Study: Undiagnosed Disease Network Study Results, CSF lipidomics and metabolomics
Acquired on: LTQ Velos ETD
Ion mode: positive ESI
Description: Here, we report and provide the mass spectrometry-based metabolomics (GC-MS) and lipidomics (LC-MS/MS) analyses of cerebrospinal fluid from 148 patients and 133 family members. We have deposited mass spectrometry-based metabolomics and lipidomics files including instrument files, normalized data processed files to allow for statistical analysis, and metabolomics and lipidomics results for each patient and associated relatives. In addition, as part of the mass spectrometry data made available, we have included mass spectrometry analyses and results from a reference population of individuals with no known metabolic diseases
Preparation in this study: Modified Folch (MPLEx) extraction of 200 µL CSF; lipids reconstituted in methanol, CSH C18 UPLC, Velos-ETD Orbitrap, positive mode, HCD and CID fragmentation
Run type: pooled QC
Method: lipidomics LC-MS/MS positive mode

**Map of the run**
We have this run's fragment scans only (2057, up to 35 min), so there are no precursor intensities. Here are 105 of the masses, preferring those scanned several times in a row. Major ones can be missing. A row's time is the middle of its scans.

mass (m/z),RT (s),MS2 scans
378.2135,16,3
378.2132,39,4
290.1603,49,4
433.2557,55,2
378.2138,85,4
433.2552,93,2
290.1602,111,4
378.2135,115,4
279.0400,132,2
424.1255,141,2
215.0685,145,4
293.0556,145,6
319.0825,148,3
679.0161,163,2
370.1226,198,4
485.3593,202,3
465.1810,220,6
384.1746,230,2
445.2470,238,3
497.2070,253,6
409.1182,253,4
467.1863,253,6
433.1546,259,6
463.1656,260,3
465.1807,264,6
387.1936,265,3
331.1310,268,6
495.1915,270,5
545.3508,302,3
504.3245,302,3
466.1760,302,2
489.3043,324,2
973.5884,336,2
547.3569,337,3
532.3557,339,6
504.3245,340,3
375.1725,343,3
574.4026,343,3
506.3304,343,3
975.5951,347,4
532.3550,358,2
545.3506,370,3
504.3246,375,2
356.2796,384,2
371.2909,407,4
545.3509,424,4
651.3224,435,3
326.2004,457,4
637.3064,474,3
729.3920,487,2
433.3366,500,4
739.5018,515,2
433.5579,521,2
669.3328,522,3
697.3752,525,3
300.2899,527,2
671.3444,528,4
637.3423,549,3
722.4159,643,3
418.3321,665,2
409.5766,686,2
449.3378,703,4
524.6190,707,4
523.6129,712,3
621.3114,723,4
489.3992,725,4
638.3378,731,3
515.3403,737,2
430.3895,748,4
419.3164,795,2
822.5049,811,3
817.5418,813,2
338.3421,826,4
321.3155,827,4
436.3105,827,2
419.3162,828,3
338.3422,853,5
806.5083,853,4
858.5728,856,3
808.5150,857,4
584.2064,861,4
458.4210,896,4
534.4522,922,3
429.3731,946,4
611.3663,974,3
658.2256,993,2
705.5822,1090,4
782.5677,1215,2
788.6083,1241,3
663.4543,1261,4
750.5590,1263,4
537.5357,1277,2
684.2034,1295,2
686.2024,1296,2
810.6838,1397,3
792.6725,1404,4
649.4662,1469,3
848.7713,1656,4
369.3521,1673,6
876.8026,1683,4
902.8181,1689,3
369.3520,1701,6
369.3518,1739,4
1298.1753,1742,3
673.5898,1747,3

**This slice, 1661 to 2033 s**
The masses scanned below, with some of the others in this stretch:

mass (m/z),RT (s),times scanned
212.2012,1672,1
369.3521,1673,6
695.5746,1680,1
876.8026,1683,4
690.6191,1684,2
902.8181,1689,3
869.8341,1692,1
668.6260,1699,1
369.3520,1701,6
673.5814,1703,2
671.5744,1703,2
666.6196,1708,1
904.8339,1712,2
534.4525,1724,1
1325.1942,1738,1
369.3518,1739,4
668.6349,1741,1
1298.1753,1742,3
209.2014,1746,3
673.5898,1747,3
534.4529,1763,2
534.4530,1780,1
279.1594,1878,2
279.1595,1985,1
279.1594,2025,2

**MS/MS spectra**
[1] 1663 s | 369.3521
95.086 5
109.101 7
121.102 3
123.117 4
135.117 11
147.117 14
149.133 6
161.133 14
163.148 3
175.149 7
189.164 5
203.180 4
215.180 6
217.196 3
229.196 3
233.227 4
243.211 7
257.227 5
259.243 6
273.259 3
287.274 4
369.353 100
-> Composition C27H45+; not identified further. Estimated probability 1.00. Class: Steroids and steroid derivatives.
Fragment ions:
m/z 369.353 C27H45+ precursor
m/z 287.274 C21H35+ (C6H10 lost)
m/z 273.259 C20H33+ (C7H12 lost)
m/z 259.243 C19H31+ (C8H14 lost)
m/z 257.227 C19H29+ (C8H16 lost)
m/z 243.211 C18H27+ (C9H18 lost)
m/z 233.227 C17H29+ (C10H16 lost)
m/z 229.196 C17H25+ (C10H20 lost)
m/z 217.196 C16H25+ (C11H20 lost)
m/z 215.180 C16H23+ (C11H22 lost)
m/z 203.180 C15H23+ (C12H22 lost)
m/z 189.164 C14H21+ (C13H24 lost)
m/z 175.149 C13H19+ (C14H26 lost)
m/z 163.148 C12H19+
m/z 161.133 C12H17+
m/z 149.133 C11H17+
m/z 147.117 C11H15+
m/z 135.117 C10H15+
m/z 123.117 C9H15+
m/z 121.102 C9H13+
m/z 109.101 C8H13+
m/z 95.086 C7H11+

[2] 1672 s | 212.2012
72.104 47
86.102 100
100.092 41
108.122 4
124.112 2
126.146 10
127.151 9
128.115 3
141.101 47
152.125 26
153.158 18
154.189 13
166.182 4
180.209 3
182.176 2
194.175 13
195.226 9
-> Ion formula probably C13H26NO+. A better scan would help confirm this. Much of the strong signal is not assigned to this ion.

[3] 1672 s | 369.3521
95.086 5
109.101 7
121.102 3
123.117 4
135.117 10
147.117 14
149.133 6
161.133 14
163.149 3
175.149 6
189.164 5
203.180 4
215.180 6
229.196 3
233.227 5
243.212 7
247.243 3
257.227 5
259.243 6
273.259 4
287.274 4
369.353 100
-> Composition C27H45+; not identified further. Estimated probability 1.00. Class: Steroids and steroid derivatives.
Fragment ions:
m/z 369.353 C27H45+ precursor
m/z 287.274 C21H35+ (C6H10 lost)
m/z 273.259 C20H33+ (C7H12 lost)
m/z 259.243 C19H31+ (C8H14 lost)
m/z 257.227 C19H29+ (C8H16 lost)
m/z 247.243 C18H31+ (C9H14 lost)
m/z 243.212 C18H27+ (C9H18 lost)
m/z 233.227 C17H29+ (C10H16 lost)
m/z 229.196 C17H25+ (C10H20 lost)
m/z 215.180 C16H23+ (C11H22 lost)
m/z 203.180 C15H23+ (C12H22 lost)
m/z 189.164 C14H21+ (C13H24 lost)
m/z 175.149 C13H19+ (C14H26 lost)
m/z 163.149 C12H19+
m/z 161.133 C12H17+
m/z 149.133 C11H17+
m/z 147.117 C11H15+
m/z 135.117 C10H15+
m/z 123.117 C9H15+
m/z 121.102 C9H13+
m/z 109.101 C8H13+
m/z 95.086 C7H11+

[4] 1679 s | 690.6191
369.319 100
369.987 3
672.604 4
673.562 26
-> Ion formula probably C47H80NO2+. A better scan would help confirm this. Much of the strong signal is not assigned to this ion.

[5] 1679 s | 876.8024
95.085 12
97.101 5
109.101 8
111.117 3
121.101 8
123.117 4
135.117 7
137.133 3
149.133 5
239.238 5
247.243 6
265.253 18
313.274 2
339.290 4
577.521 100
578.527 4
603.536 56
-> triacylglycerol; TG 52:2; C55H102O6; [M+NH4]+. Only the total of carbons and double bonds is known.
Fragment ions:
m/z 603.536 C39H71O4+
m/z 577.521 C37H69O4+
m/z 339.290 C21H39O3+
m/z 265.253 C18H33O+
m/z 247.243 C18H31+
m/z 239.238 C16H31O+
m/z 149.133 C11H17+
m/z 135.117 C10H15+
m/z 123.117 C9H15+
m/z 121.101 C9H13+
m/z 109.101 C8H13+
m/z 97.101 C7H13+
m/z 95.085 C7H11+

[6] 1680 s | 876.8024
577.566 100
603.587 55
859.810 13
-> Ion formula probably C55H106NO6+. A better scan would help confirm this.

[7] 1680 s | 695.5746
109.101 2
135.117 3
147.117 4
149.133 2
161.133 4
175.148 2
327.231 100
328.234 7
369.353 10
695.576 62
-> Likely the lipid CE 20:4 (C47H76O2, [M+Na]+). Estimated probability 0.80.
Fragment ions:
m/z 695.576 C47H76NaO2+ precursor
m/z 369.353 C27H45+
m/z 327.231 C20H32NaO2+
m/z 161.133 C12H17+
m/z 147.117 C11H15+

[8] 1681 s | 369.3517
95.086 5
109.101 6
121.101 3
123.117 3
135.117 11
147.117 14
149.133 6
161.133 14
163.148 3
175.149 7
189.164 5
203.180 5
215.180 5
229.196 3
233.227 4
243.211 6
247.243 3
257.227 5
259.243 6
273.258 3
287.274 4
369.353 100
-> Composition C27H45+; not identified further. Estimated probability 1.00. Class: Steroids and steroid derivatives.
Fragment ions:
m/z 369.353 C27H45+ precursor
m/z 287.274 C21H35+ (C6H10 lost)
m/z 273.258 C20H33+ (C7H12 lost)
m/z 259.243 C19H31+ (C8H14 lost)
m/z 257.227 C19H29+ (C8H16 lost)
m/z 247.243 C18H31+ (C9H14 lost)
m/z 243.211 C18H27+ (C9H18 lost)
m/z 233.227 C17H29+ (C10H16 lost)
m/z 229.196 C17H25+ (C10H20 lost)
m/z 215.180 C16H23+ (C11H22 lost)
m/z 203.180 C15H23+ (C12H22 lost)
m/z 189.164 C14H21+ (C13H24 lost)
m/z 175.149 C13H19+ (C14H26 lost)
m/z 163.148 C12H19+
m/z 161.133 C12H17+
m/z 149.133 C11H17+
m/z 147.117 C11H15+
m/z 135.117 C10H15+
m/z 123.117 C9H15+
m/z 121.101 C9H13+
m/z 109.101 C8H13+
m/z 95.086 C7H11+

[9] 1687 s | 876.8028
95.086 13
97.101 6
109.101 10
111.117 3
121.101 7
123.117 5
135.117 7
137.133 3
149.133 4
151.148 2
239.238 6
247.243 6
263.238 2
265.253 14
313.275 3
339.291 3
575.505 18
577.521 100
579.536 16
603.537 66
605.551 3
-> triacylglycerol; TG 52:2; C55H102O6; [M+NH4]+.
Fragment ions:
m/z 603.537 C39H71O4+
m/z 579.536 C37H71O4+
m/z 577.521 C37H69O4+
m/z 575.505 C37H67O4+
m/z 265.253 C18H33O+
m/z 247.243 C18H31+
m/z 239.238 C16H31O+
m/z 135.117 C10H15+
m/z 123.117 C9H15+
m/z 121.101 C9H13+
m/z 109.101 C8H13+
m/z 97.101 C7H13+
m/z 95.086 C7H11+

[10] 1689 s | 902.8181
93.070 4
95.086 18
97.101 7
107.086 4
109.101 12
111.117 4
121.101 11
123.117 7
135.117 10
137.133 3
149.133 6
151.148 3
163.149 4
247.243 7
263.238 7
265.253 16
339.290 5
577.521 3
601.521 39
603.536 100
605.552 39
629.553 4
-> triacylglycerol; TG 54:3; C57H104O6; [M+NH4]+. Only the total of carbons and double bonds is known.
Fragment ions:
m/z 605.552 C39H73O4+
m/z 603.536 C39H71O4+
m/z 601.521 C39H69O4+
m/z 339.290 C21H39O3+
m/z 265.253 C18H33O+
m/z 263.238 C18H31O+
m/z 247.243 C18H31+
m/z 149.133 C11H17+
m/z 135.117 C10H15+
m/z 123.117 C9H15+
m/z 121.101 C9H13+
m/z 111.117 C8H15+
m/z 109.101 C8H13+
m/z 97.101 C7H13+
m/z 95.086 C7H11+
m/z 93.070 C7H9+

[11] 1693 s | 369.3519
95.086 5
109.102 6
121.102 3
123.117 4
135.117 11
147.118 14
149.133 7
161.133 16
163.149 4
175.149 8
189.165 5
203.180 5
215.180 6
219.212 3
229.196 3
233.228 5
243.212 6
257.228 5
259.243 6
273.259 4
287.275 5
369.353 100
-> Composition C27H45+; not identified further. Estimated probability 1.00.
Fragment ions:
m/z 369.353 C27H45+ precursor
m/z 287.275 C21H35+ (C6H10 lost)
m/z 273.259 C20H33+ (C7H12 lost)
m/z 259.243 C19H31+ (C8H14 lost)
m/z 257.228 C19H29+ (C8H16 lost)
m/z 243.212 C18H27+ (C9H18 lost)
m/z 233.228 C17H29+ (C10H16 lost)
m/z 229.196 C17H25+ (C10H20 lost)
m/z 219.212 C16H27+ (C11H18 lost)
m/z 215.180 C16H23+ (C11H22 lost)
m/z 203.180 C15H23+ (C12H22 lost)
m/z 189.165 C14H21+ (C13H24 lost)
m/z 175.149 C13H19+ (C14H26 lost)
m/z 163.149 C12H19+
m/z 161.133 C12H17+
m/z 149.133 C11H17+
m/z 147.118 C11H15+
m/z 135.117 C10H15+
m/z 123.117 C9H15+
m/z 121.102 C9H13+
m/z 109.102 C8H13+
m/z 95.086 C7H11+

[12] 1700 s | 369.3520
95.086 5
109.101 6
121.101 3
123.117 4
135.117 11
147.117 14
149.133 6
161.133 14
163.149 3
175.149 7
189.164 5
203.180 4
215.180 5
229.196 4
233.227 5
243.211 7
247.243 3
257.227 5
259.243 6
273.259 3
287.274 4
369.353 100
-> Composition C27H45+; not identified further. Estimated probability 1.00.
Fragment ions:
m/z 369.353 C27H45+ precursor
m/z 287.274 C21H35+ (C6H10 lost)
m/z 273.259 C20H33+ (C7H12 lost)
m/z 259.243 C19H31+ (C8H14 lost)
m/z 257.227 C19H29+ (C8H16 lost)
m/z 247.243 C18H31+ (C9H14 lost)
m/z 243.211 C18H27+ (C9H18 lost)
m/z 233.227 C17H29+ (C10H16 lost)
m/z 229.196 C17H25+ (C10H20 lost)
m/z 215.180 C16H23+ (C11H22 lost)
m/z 203.180 C15H23+ (C12H22 lost)
m/z 189.164 C14H21+ (C13H24 lost)
m/z 175.149 C13H19+ (C14H26 lost)
m/z 163.149 C12H19+
m/z 161.133 C12H17+
m/z 149.133 C11H17+
m/z 147.117 C11H15+
m/z 135.117 C10H15+
m/z 123.117 C9H15+
m/z 121.101 C9H13+
m/z 109.101 C8H13+
m/z 95.086 C7H11+

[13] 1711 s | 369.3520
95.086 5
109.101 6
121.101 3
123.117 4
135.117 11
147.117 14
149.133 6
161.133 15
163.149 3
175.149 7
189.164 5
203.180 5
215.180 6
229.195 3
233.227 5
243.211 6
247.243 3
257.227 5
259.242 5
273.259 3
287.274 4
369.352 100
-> Composition C27H45+; not identified further. Estimated probability 1.00. Class: Steroids and steroid derivatives.
Fragment ions:
m/z 369.352 C27H45+ precursor
m/z 287.274 C21H35+ (C6H10 lost)
m/z 273.259 C20H33+ (C7H12 lost)
m/z 259.242 C19H31+ (C8H14 lost)
m/z 257.227 C19H29+ (C8H16 lost)
m/z 247.243 C18H31+ (C9H14 lost)
m/z 243.211 C18H27+ (C9H18 lost)
m/z 233.227 C17H29+ (C10H16 lost)
m/z 229.195 C17H25+ (C10H20 lost)
m/z 215.180 C16H23+ (C11H22 lost)
m/z 203.180 C15H23+ (C12H22 lost)
m/z 189.164 C14H21+ (C13H24 lost)
m/z 175.149 C13H19+ (C14H26 lost)
m/z 163.149 C12H19+
m/z 161.133 C12H17+
m/z 149.133 C11H17+
m/z 147.117 C11H15+
m/z 135.117 C10H15+
m/z 123.117 C9H15+
m/z 121.101 C9H13+
m/z 109.101 C8H13+
m/z 95.086 C7H11+

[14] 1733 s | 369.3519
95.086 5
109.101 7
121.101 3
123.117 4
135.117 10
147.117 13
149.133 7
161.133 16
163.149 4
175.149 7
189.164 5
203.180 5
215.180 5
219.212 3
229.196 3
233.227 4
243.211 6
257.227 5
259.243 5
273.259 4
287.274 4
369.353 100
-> Composition C27H45+; not identified further. Estimated probability 1.00. Class: Steroids and steroid derivatives.
Fragment ions:
m/z 369.353 C27H45+ precursor
m/z 287.274 C21H35+ (C6H10 lost)
m/z 273.259 C20H33+ (C7H12 lost)
m/z 259.243 C19H31+ (C8H14 lost)
m/z 257.227 C19H29+ (C8H16 lost)
m/z 243.211 C18H27+ (C9H18 lost)
m/z 233.227 C17H29+ (C10H16 lost)
m/z 229.196 C17H25+ (C10H20 lost)
m/z 219.212 C16H27+ (C11H18 lost)
m/z 215.180 C16H23+ (C11H22 lost)
m/z 203.180 C15H23+ (C12H22 lost)
m/z 189.164 C14H21+ (C13H24 lost)
m/z 175.149 C13H19+ (C14H26 lost)
m/z 163.149 C12H19+
m/z 161.133 C12H17+
m/z 149.133 C11H17+
m/z 147.117 C11H15+
m/z 135.117 C10H15+
m/z 123.117 C9H15+
m/z 121.101 C9H13+
m/z 109.101 C8H13+
m/z 95.086 C7H11+

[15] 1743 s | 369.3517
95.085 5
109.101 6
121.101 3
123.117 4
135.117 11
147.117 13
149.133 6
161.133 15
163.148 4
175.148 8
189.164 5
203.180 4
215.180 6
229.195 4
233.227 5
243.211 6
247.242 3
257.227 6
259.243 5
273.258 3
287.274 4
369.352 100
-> Composition C27H45+; not identified further. Estimated probability 1.00. Class: Steroids and steroid derivatives.
Fragment ions:
m/z 369.352 C27H45+ precursor
m/z 287.274 C21H35+ (C6H10 lost)
m/z 273.258 C20H33+ (C7H12 lost)
m/z 259.243 C19H31+ (C8H14 lost)
m/z 257.227 C19H29+ (C8H16 lost)
m/z 247.242 C18H31+ (C9H14 lost)
m/z 243.211 C18H27+ (C9H18 lost)
m/z 233.227 C17H29+ (C10H16 lost)
m/z 229.195 C17H25+ (C10H20 lost)
m/z 215.180 C16H23+ (C11H22 lost)
m/z 203.180 C15H23+ (C12H22 lost)
m/z 189.164 C14H21+ (C13H24 lost)
m/z 175.148 C13H19+ (C14H26 lost)
m/z 163.148 C12H19+
m/z 161.133 C12H17+
m/z 149.133 C11H17+
m/z 147.117 C11H15+
m/z 135.117 C10H15+
m/z 123.117 C9H15+
m/z 121.101 C9H13+
m/z 109.101 C8H13+
m/z 95.085 C7H11+

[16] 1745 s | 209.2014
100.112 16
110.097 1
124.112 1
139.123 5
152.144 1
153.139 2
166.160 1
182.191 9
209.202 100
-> C13H25N2+; most likely C13H24N2 as [M+H]+. No structure assigned. Estimated probability 0.82.
Fragment ions:
m/z 209.202 C13H25N2+ precursor
m/z 182.191 C12H24N+ (HCN lost)
m/z 166.160 C11H20N+ (C2H5N lost)
m/z 153.139 C9H17N2+ (C4H8 lost)
m/z 152.144 C10H18N+ (C3H7N lost)
m/z 139.123 C8H15N2+ (C5H10 lost)
m/z 124.112 C8H14N+ (C5H11N lost)
m/z 100.112 C6H14N+ (C7H11N lost)

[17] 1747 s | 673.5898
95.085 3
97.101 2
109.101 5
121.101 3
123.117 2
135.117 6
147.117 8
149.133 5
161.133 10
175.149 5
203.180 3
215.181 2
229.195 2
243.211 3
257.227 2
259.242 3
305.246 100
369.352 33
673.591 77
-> C45H78NaO2+; most likely C45H78O2 as [M+Na]+. No structure assigned. Estimated probability 0.96.
Fragment ions:
m/z 673.591 C45H78NaO2+ precursor
m/z 369.352 C27H45+
m/z 305.246 C18H34NaO2+
m/z 175.149 C13H19+
m/z 161.133 C12H17+
m/z 149.133 C11H17+
m/z 147.117 C11H15+
m/z 135.117 C10H15+
m/z 109.101 C8H13+

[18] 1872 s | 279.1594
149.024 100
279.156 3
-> C16H23O4+; most likely C16H22O4 as [M+H]+. No structure assigned. Estimated probability 0.95. Class: Benzene and substituted derivatives.
Structure candidates for C16H22O4 [M+H]+, most likely first:
35% Dibutyl phthalate, CCCCOC(=O)c1ccccc1C(=O)OCCCC
7% Diisobutyl phthalate, CC(C)COC(=O)c1ccccc1C(=O)OCC(C)C
6% Octyl hydrogen phthalate, CCCCCCCCOC(=O)c1ccccc1C(=O)O
52% not listed
Fragment ions:
m/z 149.024 C8H5O3+ (C8H18O lost)

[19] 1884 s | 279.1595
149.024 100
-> C16H23O4+; most likely C16H22O4 as [M+H]+. No structure assigned. Estimated probability 0.94. Class: Benzene and substituted derivatives.
Fragment ions:
m/z 149.024 C8H5O3+ (C8H18O lost)

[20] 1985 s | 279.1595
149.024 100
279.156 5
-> C16H23O4+; most likely C16H22O4 as [M+H]+. No structure assigned. Estimated probability 0.96. Class: Benzene and substituted derivatives.
Structure candidates for C16H22O4 [M+H]+, most likely first:
35% Dibutyl phthalate, CCCCOC(=O)c1ccccc1C(=O)OCCCC
7% Diisobutyl phthalate, CC(C)COC(=O)c1ccccc1C(=O)OCC(C)C
6% Octyl hydrogen phthalate, CCCCCCCCOC(=O)c1ccccc1C(=O)O
52% not listed
Fragment ions:
m/z 149.024 C8H5O3+ (C8H18O lost)

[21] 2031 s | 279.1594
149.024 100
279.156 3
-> C16H23O4+; most likely C16H22O4 as [M+H]+. No structure assigned. Estimated probability 0.95. Class: Benzene and substituted derivatives.
Structure candidates for C16H22O4 [M+H]+, most likely first:
35% Dibutyl phthalate, CCCCOC(=O)c1ccccc1C(=O)OCCCC
7% Diisobutyl phthalate, CC(C)COC(=O)c1ccccc1C(=O)OCC(C)C
6% Octyl hydrogen phthalate, CCCCCCCCOC(=O)c1ccccc1C(=O)O
52% not listed
Fragment ions:
m/z 149.024 C8H5O3+ (C8H18O lost)

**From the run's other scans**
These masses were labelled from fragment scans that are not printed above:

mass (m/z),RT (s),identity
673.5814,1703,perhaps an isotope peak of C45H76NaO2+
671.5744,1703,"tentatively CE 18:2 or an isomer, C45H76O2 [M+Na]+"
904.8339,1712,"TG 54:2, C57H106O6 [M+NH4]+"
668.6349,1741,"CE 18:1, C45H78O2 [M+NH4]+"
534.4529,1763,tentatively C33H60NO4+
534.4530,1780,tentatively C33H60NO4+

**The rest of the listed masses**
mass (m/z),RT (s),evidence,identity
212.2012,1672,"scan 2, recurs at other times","tentatively C13H26NO+ (the spectrum may be mixed) (perhaps background, or a peak's tail)"
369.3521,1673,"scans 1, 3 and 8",C27H45+
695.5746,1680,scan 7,"likely CE 20:4, C47H76O2 [M+Na]+"
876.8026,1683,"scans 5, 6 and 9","TG 52:2, C55H102O6 [M+NH4]+"
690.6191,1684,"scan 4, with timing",probably [M+NH4]+ of the molecule that gives 695.5746 (likely CE 20:4)
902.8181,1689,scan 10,"TG 54:3, C57H104O6 [M+NH4]+"
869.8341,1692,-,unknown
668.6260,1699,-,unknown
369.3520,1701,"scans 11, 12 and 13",C27H45+
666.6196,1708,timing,probably [M+NH4]+ of the molecule that gives 671.5744 (tentatively CE 18:2 or an isomer)
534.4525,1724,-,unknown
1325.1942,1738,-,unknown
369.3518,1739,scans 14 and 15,C27H45+
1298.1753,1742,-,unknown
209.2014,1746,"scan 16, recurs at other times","probably C13H24N2 [M+H]+ (perhaps background, or a peak's tail)"
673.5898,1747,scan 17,probably C45H78O2 [M+Na]+
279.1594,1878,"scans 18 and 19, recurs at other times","probably C16H22O4 [M+H]+ (perhaps background, or a peak's tail)"
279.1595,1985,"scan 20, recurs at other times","probably C16H22O4 [M+H]+ (perhaps background, or a peak's tail)"
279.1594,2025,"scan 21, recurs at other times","probably C16H22O4 [M+H]+ (perhaps background, or a peak's tail)"

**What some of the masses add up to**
- At 1680 s, 2 masses probably come from one molecule, likely CE 20:4 (C47H76O2): 695.5746 [M+Na]+ and 690.6191 [M+NH4]+.
- At 1703 s, 2 masses probably come from one molecule, tentatively CE 18:2 or an isomer (C45H76O2): 671.5744 [M+Na]+ and 666.6196 [M+NH4]+.